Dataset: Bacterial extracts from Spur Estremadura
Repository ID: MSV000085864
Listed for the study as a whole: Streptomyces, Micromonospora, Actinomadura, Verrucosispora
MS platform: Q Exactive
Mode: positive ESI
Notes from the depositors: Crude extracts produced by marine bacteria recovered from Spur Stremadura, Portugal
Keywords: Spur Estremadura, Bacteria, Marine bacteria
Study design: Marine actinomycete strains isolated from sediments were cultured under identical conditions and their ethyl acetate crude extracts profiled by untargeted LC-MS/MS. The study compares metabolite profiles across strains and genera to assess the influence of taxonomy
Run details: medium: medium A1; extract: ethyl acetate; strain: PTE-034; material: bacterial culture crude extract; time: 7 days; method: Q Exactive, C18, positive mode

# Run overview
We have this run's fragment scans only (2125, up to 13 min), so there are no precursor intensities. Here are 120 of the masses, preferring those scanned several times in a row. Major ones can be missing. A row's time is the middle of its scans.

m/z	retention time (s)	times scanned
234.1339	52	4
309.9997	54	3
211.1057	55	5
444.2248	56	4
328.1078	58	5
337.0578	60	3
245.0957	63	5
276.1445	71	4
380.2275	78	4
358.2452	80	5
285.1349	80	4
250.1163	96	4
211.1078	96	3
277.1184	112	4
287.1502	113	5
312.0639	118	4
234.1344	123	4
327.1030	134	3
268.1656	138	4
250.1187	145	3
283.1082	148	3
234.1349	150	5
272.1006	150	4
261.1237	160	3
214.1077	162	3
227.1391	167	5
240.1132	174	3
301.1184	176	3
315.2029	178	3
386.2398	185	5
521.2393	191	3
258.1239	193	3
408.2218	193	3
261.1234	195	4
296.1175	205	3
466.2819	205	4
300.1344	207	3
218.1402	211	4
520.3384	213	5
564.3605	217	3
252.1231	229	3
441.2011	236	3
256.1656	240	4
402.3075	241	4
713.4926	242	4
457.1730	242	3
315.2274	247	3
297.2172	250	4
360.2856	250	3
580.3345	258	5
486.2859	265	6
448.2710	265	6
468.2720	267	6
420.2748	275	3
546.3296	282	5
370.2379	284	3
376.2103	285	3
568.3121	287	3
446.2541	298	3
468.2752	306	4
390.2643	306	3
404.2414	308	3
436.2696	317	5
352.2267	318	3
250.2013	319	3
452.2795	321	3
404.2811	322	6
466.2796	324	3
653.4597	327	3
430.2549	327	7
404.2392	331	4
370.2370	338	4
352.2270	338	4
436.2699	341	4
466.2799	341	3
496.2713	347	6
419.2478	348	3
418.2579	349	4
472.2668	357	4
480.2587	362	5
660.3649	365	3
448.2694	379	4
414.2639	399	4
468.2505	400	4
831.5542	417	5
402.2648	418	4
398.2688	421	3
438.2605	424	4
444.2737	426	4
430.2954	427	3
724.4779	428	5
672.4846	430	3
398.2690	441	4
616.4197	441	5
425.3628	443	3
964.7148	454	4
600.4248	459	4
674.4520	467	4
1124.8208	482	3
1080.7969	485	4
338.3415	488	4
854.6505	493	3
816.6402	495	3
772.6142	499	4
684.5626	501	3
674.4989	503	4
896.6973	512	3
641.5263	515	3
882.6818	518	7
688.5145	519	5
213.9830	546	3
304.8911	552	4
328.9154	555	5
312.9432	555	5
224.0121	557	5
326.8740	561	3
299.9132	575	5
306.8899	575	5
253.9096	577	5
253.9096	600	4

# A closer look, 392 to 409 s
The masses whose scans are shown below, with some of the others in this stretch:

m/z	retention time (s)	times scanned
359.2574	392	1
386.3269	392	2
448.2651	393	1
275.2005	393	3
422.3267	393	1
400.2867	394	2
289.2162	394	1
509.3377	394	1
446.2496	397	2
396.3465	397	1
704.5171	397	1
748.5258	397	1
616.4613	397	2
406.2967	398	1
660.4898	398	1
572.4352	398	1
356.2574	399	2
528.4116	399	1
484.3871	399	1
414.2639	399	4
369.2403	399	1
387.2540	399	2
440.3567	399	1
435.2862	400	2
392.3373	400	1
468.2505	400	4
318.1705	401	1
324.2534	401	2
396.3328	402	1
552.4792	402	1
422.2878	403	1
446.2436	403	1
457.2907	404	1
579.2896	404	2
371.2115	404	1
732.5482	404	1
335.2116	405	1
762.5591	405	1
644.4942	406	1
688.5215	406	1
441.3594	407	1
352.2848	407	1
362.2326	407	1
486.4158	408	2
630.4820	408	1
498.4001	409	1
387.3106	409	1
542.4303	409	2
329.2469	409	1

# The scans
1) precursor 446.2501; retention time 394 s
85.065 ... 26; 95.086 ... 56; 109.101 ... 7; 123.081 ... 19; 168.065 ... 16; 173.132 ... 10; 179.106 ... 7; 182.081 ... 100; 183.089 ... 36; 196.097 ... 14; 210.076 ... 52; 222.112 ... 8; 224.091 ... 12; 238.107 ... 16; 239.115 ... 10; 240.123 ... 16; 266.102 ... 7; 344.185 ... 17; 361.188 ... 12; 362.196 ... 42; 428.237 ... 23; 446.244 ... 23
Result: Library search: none. No confident formula. Small ions: 173.132 C13H17+, 109.101 C8H13+, 95.086 C7H11+, 85.065 C5H9O+.

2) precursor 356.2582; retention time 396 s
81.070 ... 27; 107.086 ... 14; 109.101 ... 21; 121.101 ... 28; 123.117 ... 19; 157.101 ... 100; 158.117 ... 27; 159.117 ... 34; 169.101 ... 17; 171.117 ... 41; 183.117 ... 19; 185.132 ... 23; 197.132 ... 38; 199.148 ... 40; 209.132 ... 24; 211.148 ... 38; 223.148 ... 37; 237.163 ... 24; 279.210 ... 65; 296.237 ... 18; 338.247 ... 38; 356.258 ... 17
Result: The ion is best explained as C23H34NO2+.
Peak formulas, by exact mass:
81.070: C6H9+
107.086: C8H11+
109.101: C8H13+
121.101: C9H13+
123.117: C9H15+
157.101: C12H13+
158.117: C8H16NO2+
159.117: C12H15+
169.101: C13H13+
171.117: C13H15+
183.117: C14H15+
185.132: C14H17+
197.132: C15H17+
199.148: C15H19+
209.132: C16H17+
211.148: C16H19+
223.148: C17H19+
237.163: C18H21+
279.210: C21H27+ (C2H7NO2 lost)
296.237: C21H30N+ (C2H4O2 lost)
338.247: C23H32NO+ (H2O lost)
356.258: precursor

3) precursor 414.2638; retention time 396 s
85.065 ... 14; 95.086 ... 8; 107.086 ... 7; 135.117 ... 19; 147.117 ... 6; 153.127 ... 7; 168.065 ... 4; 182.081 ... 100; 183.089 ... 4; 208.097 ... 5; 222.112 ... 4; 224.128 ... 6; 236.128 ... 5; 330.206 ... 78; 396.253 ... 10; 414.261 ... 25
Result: The ion is C25H36NO4+.
Peak formulas, by exact mass:
85.065: C5H9O+
95.086: C7H11+
107.086: C8H11+
135.117: C10H15+
147.117: C11H15+
153.127: C10H17O+
168.065: C8H10NO3+
182.081: C9H12NO3+
208.097: C11H14NO3+
222.112: C12H16NO3+
224.128: C12H18NO3+
236.128: C13H18NO3+
330.206: C20H28NO3+ (C5H8O lost)
396.253: C25H34NO3+ (H2O lost)
414.261: precursor

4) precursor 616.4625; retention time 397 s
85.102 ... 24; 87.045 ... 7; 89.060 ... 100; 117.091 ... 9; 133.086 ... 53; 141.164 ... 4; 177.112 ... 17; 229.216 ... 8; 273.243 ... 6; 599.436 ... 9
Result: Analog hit: Polidocanol | CCCCCCCCCCCCOCCOCCOCCOCCOCCOCCOCCOCCOCCO | [M+NH4]+ | delta +15.9949 | +O. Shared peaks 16, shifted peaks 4. Formula C30H62O11, [M+NH4]+. Reads as an extra oxygen (hydroxylated or oxidized form). Treat the relationship as a lead only.
Peak formulas, by exact mass:
85.102: C6H13+
87.045: C4H7O2+
89.060: C4H9O2+
117.091: C6H13O2+
133.086: C6H13O3+
177.112: C8H17O4+
229.216: C14H29O2+
273.243: C16H33O3+
599.436: C30H63O11+ (NH3 lost)

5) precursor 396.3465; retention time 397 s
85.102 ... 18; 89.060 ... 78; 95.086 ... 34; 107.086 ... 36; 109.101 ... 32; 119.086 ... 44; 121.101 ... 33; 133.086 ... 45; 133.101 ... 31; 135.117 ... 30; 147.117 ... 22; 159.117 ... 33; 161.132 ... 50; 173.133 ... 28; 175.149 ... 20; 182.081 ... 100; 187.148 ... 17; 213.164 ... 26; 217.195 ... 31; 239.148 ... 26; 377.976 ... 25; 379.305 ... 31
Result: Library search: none. No confident formula. Small ions: 173.133 C13H17+, 161.132 C12H17+, 159.117 C12H15+, 147.117 C11H15+, 135.117 C10H15+, 133.101 C10H13+, 121.101 C9H13+, 119.086 C9H11+, 109.101 C8H13+, 107.086 C8H11+, 95.086 C7H11+, 89.060 C4H9O2+, 85.102 C6H13+. Often a marker: 89.060 (polyethylene glycol unit); isomers are possible.

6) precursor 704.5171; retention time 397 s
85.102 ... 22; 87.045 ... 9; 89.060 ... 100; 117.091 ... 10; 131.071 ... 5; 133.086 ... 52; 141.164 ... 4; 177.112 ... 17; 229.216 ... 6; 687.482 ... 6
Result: [M+NH4]+ of C34H70O13; a weak lead is CCCCCCCCCCOCCOCCOCCOCCOCCOCCOCCOCCOCCOCCOCCOCCO or something close to it. Likely class: Organooxygen compounds.
Peak formulas, by exact mass:
85.102: C6H13+
87.045: C4H7O2+
89.060: C4H9O2+
117.091: C6H13O2+
131.071: C6H11O3+
133.086: C6H13O3+
141.164: C10H21+
177.112: C8H17O4+
229.216: C14H29O2+

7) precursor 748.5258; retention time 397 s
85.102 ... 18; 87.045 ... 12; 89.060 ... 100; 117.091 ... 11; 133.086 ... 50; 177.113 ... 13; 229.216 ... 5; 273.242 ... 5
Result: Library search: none. No confident formula. Small ions: 89.060 C4H9O2+, 87.045 C4H7O2+, 85.102 C6H13+. Often a marker: 89.060 (polyethylene glycol unit); isomers are possible.

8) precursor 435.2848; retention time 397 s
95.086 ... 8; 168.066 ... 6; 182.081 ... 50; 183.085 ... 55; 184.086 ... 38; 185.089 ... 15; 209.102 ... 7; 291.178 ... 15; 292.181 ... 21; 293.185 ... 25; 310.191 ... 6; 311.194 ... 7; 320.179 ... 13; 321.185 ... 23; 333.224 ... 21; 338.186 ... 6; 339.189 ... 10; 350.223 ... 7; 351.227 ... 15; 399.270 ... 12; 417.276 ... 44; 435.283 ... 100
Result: Tentative composition C24H39N2O5+. Another ion of the same compound would help confirm this.
Peak formulas, by exact mass:
95.086: C7H11+
168.066: C8H10NO3+
182.081: C9H12NO3+
292.181: C21H24O+•
293.185: C16H25N2O3+
310.191: C16H26N2O4+•
320.179: C22H24O2+•
321.185: C22H25O2+
338.186: C22H26O3+•
351.227: C19H31N2O4+ (C5H8O lost)
417.276: C24H37N2O4+ (H2O lost)
435.283: precursor

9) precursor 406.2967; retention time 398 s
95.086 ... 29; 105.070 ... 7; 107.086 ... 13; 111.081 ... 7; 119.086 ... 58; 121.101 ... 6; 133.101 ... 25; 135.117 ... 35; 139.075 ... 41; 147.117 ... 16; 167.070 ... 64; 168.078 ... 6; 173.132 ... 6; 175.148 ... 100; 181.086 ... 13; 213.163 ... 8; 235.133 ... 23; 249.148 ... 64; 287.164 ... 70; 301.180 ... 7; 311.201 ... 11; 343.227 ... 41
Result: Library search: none. Tentative formulas, best first: C24H40NO4+, score 0.61. Under C24H40NO4+: assigned ions: 343.227 C22H31O3+, 311.201 C21H27O2+, 249.148 C15H21O3+, 235.133 C14H19O3+, 213.163 C16H21+, 181.086 C10H13O3+, 175.148 C13H19+, 173.132 C13H17+, 167.070 C9H11O3+, 147.117 C11H15+, 139.075 C8H11O2+, 135.117 C10H15+, 133.101 C10H13+, 121.101 C9H13+, 119.086 C9H11+, 111.081 C7H11O+, 107.086 C8H11+, 105.070 C8H9+, 95.086 C7H11+.

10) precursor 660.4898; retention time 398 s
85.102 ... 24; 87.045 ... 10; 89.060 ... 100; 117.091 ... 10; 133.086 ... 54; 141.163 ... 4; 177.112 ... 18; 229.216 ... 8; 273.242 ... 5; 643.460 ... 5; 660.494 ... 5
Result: [M+NH4]+ of C32H66O12; a weak lead is CCCCCCCCCCOCCOCCOCCOCCOCCOCCOCCOCCOCCOCCOCCO or something close to it. Likely class: Organooxygen compounds.
Peak formulas, by exact mass:
85.102: C6H13+
87.045: C4H7O2+
89.060: C4H9O2+
117.091: C6H13O2+
133.086: C6H13O3+
141.163: C10H21+
177.112: C8H17O4+
229.216: C14H29O2+
273.242: C16H33O3+
643.460: C32H67O12+ (NH3 lost)
660.494: precursor

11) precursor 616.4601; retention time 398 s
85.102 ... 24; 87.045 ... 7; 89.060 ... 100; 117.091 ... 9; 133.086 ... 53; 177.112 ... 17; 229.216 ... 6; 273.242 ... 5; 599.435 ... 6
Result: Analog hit: Polidocanol | CCCCCCCCCCCCOCCOCCOCCOCCOCCOCCOCCOCCOCCO | [M+NH4]+ | delta +15.9949 | +O. (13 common, 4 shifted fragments) That gives C30H62O11 ([M+NH4]+). Most simply an extra oxygen (hydroxylated or oxidized form), position undetermined. Treat the relationship as a lead only.
Peak formulas, by exact mass:
85.102: C6H13+
87.045: C4H7O2+
89.060: C4H9O2+
117.091: C6H13O2+
133.086: C6H13O3+
177.112: C8H17O4+
229.216: C14H29O2+
273.242: C16H33O3+
599.435: C30H63O11+ (NH3 lost)

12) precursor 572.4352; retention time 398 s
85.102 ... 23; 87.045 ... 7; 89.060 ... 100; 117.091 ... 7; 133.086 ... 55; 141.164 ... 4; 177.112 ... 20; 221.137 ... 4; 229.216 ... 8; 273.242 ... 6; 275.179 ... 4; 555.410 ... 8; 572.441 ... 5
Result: [M+NH4]+ of C28H58O10; a weak lead is CCCCCCCCCCOCCOCCOCCOCCOCCOCCOCCOCCOCCO or something close to it. Likely class: Organooxygen compounds.
Peak formulas, by exact mass:
85.102: C6H13+
87.045: C4H7O2+
89.060: C4H9O2+
117.091: C6H13O2+
133.086: C6H13O3+
141.164: C10H21+
177.112: C8H17O4+
229.216: C14H29O2+
273.242: C16H33O3+
275.179: C21H23+
555.410: C28H59O10+ (NH3 lost)
572.441: precursor

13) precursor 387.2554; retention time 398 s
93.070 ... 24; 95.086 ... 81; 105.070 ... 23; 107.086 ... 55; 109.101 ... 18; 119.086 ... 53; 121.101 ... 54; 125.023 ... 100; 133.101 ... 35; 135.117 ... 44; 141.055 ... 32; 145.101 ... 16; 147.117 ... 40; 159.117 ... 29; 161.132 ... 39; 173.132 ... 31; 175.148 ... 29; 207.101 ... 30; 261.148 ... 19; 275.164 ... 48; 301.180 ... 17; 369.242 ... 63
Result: Tentative composition C24H35O4+.
Peak formulas, by exact mass:
93.070: C7H9+
95.086: C7H11+
105.070: C8H9+
107.086: C8H11+
109.101: C8H13+
119.086: C9H11+
121.101: C9H13+
125.023: C6H5O3+
133.101: C10H13+
135.117: C10H15+
141.055: C7H9O3+
145.101: C11H13+
147.117: C11H15+
159.117: C12H15+
161.132: C12H17+
173.132: C13H17+
175.148: C13H19+
207.101: C12H15O3+
261.148: C16H21O3+
275.164: C17H23O3+
301.180: C19H25O3+ (C5H10O lost)
369.242: C24H33O3+ (H2O lost)
Structure candidates for C24H34O4 [M+H]+, most likely first:
0.10 Bufalin, CC12CCC(O)CC1CCC1C2CCC2(C)C(c3ccc(=O)oc3)CCC12O
0.03 CC(=O)OC=C1CC2C3CCC4CC(C(C)=O)CCC4(C)C3CCC2(C)C1=O
0.87 other

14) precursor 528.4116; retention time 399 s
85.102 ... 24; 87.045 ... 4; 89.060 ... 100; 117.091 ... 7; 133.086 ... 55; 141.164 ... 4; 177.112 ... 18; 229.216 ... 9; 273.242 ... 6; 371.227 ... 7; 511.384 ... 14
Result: [M+NH4]+ of C26H54O9; a weak lead is CCCCCCCCCCOCCOCCOCCOCCOCCOCCOCCOCCO or something close to it.
Peak formulas, by exact mass:
85.102: C6H13+
87.045: C4H7O2+
89.060: C4H9O2+
117.091: C6H13O2+
133.086: C6H13O3+
141.164: C10H21+
177.112: C8H17O4+
229.216: C14H29O2+
273.242: C16H33O3+
371.227: C16H35O9+
511.384: C26H55O9+ (NH3 lost)

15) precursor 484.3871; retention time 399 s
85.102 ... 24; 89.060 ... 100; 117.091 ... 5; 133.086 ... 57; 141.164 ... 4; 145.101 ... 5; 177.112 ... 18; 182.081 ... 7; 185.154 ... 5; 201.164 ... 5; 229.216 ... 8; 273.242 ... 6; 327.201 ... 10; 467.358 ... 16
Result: C24H54NO8+; most likely C24H50O8 as [M+NH4]+. No structure assigned.
Peak formulas, by exact mass:
85.102: C6H13+
89.060: C4H9O2+
117.091: C6H13O2+
133.086: C6H13O3+
141.164: C10H21+
145.101: C11H13+
177.112: C8H17O4+
182.081: C9H12NO3+
185.154: C11H21O2+
201.164: C15H21+
229.216: C14H29O2+
327.201: C14H31O8+
467.358: C24H51O8+ (NH3 lost)
Structure candidates for C24H50O8 [M+NH4]+, most likely first:
0.50 CCCCCCCCCCOCCOCCOCCOCCOCCOCCOCCO
0.50 other

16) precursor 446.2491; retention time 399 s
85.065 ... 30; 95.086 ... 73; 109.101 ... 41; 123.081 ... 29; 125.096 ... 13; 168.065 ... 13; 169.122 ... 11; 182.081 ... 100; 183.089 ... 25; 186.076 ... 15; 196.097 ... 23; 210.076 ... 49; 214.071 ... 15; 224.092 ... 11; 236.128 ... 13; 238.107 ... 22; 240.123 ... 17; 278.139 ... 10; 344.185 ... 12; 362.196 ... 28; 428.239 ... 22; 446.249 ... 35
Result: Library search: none. No confident formula. Precursor loses H2O to 428.239. Small ions: 109.101 C8H13+, 95.086 C7H11+, 85.065 C5H9O+.

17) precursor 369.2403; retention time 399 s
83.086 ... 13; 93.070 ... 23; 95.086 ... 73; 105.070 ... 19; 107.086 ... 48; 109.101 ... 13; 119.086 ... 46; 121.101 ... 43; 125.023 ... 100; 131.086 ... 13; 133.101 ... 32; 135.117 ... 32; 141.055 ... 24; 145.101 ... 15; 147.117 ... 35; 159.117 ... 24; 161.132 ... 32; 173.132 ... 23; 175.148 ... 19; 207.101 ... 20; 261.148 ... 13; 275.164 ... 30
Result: Tentative composition C24H33O3+. Another ion of the same compound would help confirm this.
Peak formulas, by exact mass:
83.086: C6H11+
93.070: C7H9+
95.086: C7H11+
105.070: C8H9+
107.086: C8H11+
109.101: C8H13+
119.086: C9H11+
121.101: C9H13+
125.023: C6H5O3+
131.086: C10H11+
133.101: C10H13+
135.117: C10H15+
141.055: C7H9O3+
145.101: C11H13+
147.117: C11H15+
159.117: C12H15+
161.132: C12H17+
173.132: C13H17+
175.148: C13H19+
207.101: C12H15O3+
261.148: C16H21O3+
275.164: C17H23O3+ (C7H10 lost)

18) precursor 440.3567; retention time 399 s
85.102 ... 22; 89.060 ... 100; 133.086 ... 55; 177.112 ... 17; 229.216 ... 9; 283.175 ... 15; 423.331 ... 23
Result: C22H50NO7+; most likely C22H46O7 as [M+NH4]+. No structure assigned. Likely class: Organooxygen compounds.
Peak formulas, by exact mass:
85.102: C6H13+
89.060: C4H9O2+
133.086: C6H13O3+
177.112: C8H17O4+
229.216: C14H29O2+
283.175: C12H27O7+
423.331: C22H47O7+ (NH3 lost)
Structure candidates for C22H46O7 [M+NH4]+, most likely first:
0.45 CCCCCCCCCCOCCOCCOCCOCCOCCOCCO
0.06 CC(C)CCCCCCCOCCOCCOCCOCCOCCOCCO
0.49 other

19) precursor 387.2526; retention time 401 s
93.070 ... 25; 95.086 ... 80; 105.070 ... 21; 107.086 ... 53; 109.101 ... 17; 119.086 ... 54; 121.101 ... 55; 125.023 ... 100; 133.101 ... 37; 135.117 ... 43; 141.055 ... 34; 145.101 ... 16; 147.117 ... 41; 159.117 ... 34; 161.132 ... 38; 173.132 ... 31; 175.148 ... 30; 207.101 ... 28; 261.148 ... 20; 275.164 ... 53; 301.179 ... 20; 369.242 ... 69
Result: The ion is C24H35O4+.
Peak formulas, by exact mass:
93.070: C7H9+
95.086: C7H11+
105.070: C8H9+
107.086: C8H11+
109.101: C8H13+
119.086: C9H11+
121.101: C9H13+
125.023: C6H5O3+
133.101: C10H13+
135.117: C10H15+
141.055: C7H9O3+
145.101: C11H13+
147.117: C11H15+
159.117: C12H15+
161.132: C12H17+
173.132: C13H17+
175.148: C13H19+
207.101: C12H15O3+
261.148: C16H21O3+
275.164: C17H23O3+
301.179: C19H25O3+ (C5H10O lost)
369.242: C24H33O3+ (H2O lost)

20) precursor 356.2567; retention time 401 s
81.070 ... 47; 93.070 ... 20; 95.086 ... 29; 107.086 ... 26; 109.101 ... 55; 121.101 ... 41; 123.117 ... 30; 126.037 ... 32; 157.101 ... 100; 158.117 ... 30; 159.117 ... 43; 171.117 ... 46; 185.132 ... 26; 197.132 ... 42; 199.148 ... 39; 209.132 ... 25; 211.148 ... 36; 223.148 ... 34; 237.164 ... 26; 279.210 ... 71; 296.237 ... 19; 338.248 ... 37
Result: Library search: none. Tentative formulas, best first: C23H34NO2+, score 0.80. Under C23H34NO2+: assigned product ions: 338.248 C23H32NO+, 296.237 C21H30N+, 279.210 C21H27+, 237.164 C18H21+, 223.148 C17H19+, 211.148 C16H19+, 209.132 C16H17+, 199.148 C15H19+, 197.132 C15H17+, 185.132 C14H17+, 171.117 C13H15+, 159.117 C12H15+, 158.117 C8H16NO2+, 157.101 C12H13+, 123.117 C9H15+, 121.101 C9H13+, 109.101 C8H13+, 107.086 C8H11+, 95.086 C7H11+, 93.070 C7H9+, 81.070 C6H9+. Precursor loses H2O to 338.248, C2H4O2 to 296.237.

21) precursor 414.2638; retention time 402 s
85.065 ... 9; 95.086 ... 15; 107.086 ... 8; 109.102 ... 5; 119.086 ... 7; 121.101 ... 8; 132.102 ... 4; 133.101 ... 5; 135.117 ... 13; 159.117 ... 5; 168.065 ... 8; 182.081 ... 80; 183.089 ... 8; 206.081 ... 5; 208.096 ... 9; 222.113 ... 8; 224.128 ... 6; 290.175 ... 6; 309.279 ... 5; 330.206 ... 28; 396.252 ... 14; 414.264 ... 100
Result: The ion is C25H36NO4+.
Peak formulas, by exact mass:
85.065: C5H9O+
95.086: C7H11+
107.086: C8H11+
109.102: C8H13+
119.086: C9H11+
121.101: C9H13+
132.102: C6H14NO2+
133.101: C10H13+
135.117: C10H15+
159.117: C12H15+
168.065: C8H10NO3+
182.081: C9H12NO3+
206.081: C11H12NO3+
208.096: C11H14NO3+
222.113: C12H16NO3+
224.128: C12H18NO3+
290.175: C17H24NO3+
330.206: C20H28NO3+ (C5H8O lost)
396.252: C25H34NO3+ (H2O lost)
414.264: precursor

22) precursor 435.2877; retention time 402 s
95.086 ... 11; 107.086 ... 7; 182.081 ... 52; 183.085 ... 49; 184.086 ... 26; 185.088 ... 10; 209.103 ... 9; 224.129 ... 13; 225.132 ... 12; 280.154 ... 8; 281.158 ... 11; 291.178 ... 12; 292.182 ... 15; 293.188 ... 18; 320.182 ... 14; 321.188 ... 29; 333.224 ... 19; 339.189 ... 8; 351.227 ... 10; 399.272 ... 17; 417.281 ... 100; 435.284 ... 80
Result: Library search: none. No confident formula. Small ions: 107.086 C8H11+, 95.086 C7H11+.

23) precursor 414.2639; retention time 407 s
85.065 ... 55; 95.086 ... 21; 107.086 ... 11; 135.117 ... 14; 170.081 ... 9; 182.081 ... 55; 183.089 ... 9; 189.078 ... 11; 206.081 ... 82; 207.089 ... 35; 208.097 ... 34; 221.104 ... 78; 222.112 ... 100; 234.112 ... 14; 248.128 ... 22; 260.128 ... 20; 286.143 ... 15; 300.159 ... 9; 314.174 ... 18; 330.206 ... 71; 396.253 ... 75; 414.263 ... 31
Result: Tentative composition C25H36NO4+. Likely class: Prenol lipids.
Peak formulas, by exact mass:
85.065: C5H9O+
95.086: C7H11+
107.086: C8H11+
135.117: C10H15+
170.081: C8H12NO3+
182.081: C9H12NO3+
189.078: C11H11NO2+•
206.081: C11H12NO3+
207.089: C11H13NO3+•
208.097: C11H14NO3+
221.104: C12H15NO3+•
222.112: C12H16NO3+
234.112: C13H16NO3+
248.128: C14H18NO3+
260.128: C15H18NO3+
286.143: C17H20NO3+
300.159: C18H22NO3+
314.174: C19H24NO3+
330.206: C20H28NO3+ (C5H8O lost)
396.253: C25H34NO3+ (H2O lost)
414.263: precursor

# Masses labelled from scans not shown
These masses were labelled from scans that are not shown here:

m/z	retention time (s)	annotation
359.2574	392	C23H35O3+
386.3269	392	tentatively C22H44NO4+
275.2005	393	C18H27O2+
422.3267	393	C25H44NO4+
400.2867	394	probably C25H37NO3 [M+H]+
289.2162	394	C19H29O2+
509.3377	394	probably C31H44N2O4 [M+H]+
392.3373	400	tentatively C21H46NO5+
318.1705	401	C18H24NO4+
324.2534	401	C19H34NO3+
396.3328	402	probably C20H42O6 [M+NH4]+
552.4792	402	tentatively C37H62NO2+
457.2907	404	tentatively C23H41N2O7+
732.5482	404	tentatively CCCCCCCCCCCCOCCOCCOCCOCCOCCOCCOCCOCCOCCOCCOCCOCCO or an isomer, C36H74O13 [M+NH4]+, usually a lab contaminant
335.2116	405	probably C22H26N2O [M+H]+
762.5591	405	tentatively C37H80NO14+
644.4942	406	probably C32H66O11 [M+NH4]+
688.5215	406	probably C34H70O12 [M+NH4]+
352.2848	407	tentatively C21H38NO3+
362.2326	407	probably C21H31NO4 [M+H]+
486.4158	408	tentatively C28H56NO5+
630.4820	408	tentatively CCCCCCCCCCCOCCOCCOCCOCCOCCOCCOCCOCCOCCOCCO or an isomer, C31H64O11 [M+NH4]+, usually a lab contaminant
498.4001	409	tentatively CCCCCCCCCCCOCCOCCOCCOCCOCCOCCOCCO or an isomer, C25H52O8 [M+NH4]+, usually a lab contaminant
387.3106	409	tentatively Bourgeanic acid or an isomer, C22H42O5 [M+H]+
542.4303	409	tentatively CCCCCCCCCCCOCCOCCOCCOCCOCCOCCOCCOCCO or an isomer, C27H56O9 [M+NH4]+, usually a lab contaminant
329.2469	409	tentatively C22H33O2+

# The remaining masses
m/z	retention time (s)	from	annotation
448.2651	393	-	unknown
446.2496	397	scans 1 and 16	unknown
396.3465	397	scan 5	unknown
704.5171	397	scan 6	tentatively CCCCCCCCCCOCCOCCOCCOCCOCCOCCOCCOCCOCCOCCOCCOCCO or an isomer, C34H70O13 [M+NH4]+, usually a lab contaminant
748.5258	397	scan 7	unknown
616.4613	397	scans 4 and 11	probably C30H62O11 [M+NH4]+, in a PEG-type series, so probably a contaminant
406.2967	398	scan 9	unknown
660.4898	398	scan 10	tentatively CCCCCCCCCCOCCOCCOCCOCCOCCOCCOCCOCCOCCOCCOCCO or an isomer, C32H66O12 [M+NH4]+, usually a lab contaminant
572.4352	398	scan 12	tentatively CCCCCCCCCCOCCOCCOCCOCCOCCOCCOCCOCCOCCO or an isomer, C28H58O10 [M+NH4]+, usually a lab contaminant
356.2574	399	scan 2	C23H34NO2+
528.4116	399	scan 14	tentatively CCCCCCCCCCOCCOCCOCCOCCOCCOCCOCCOCCO or an isomer, C26H54O9 [M+NH4]+, usually a lab contaminant
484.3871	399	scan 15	probably C24H50O8 [M+NH4]+, in a PEG-type series, so probably a contaminant
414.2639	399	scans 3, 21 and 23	C25H36NO4+
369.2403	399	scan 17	tentatively C24H33O3+
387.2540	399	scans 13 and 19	tentatively C24H35O4+
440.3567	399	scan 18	probably C22H46O7 [M+NH4]+
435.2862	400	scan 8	tentatively C24H39N2O5+
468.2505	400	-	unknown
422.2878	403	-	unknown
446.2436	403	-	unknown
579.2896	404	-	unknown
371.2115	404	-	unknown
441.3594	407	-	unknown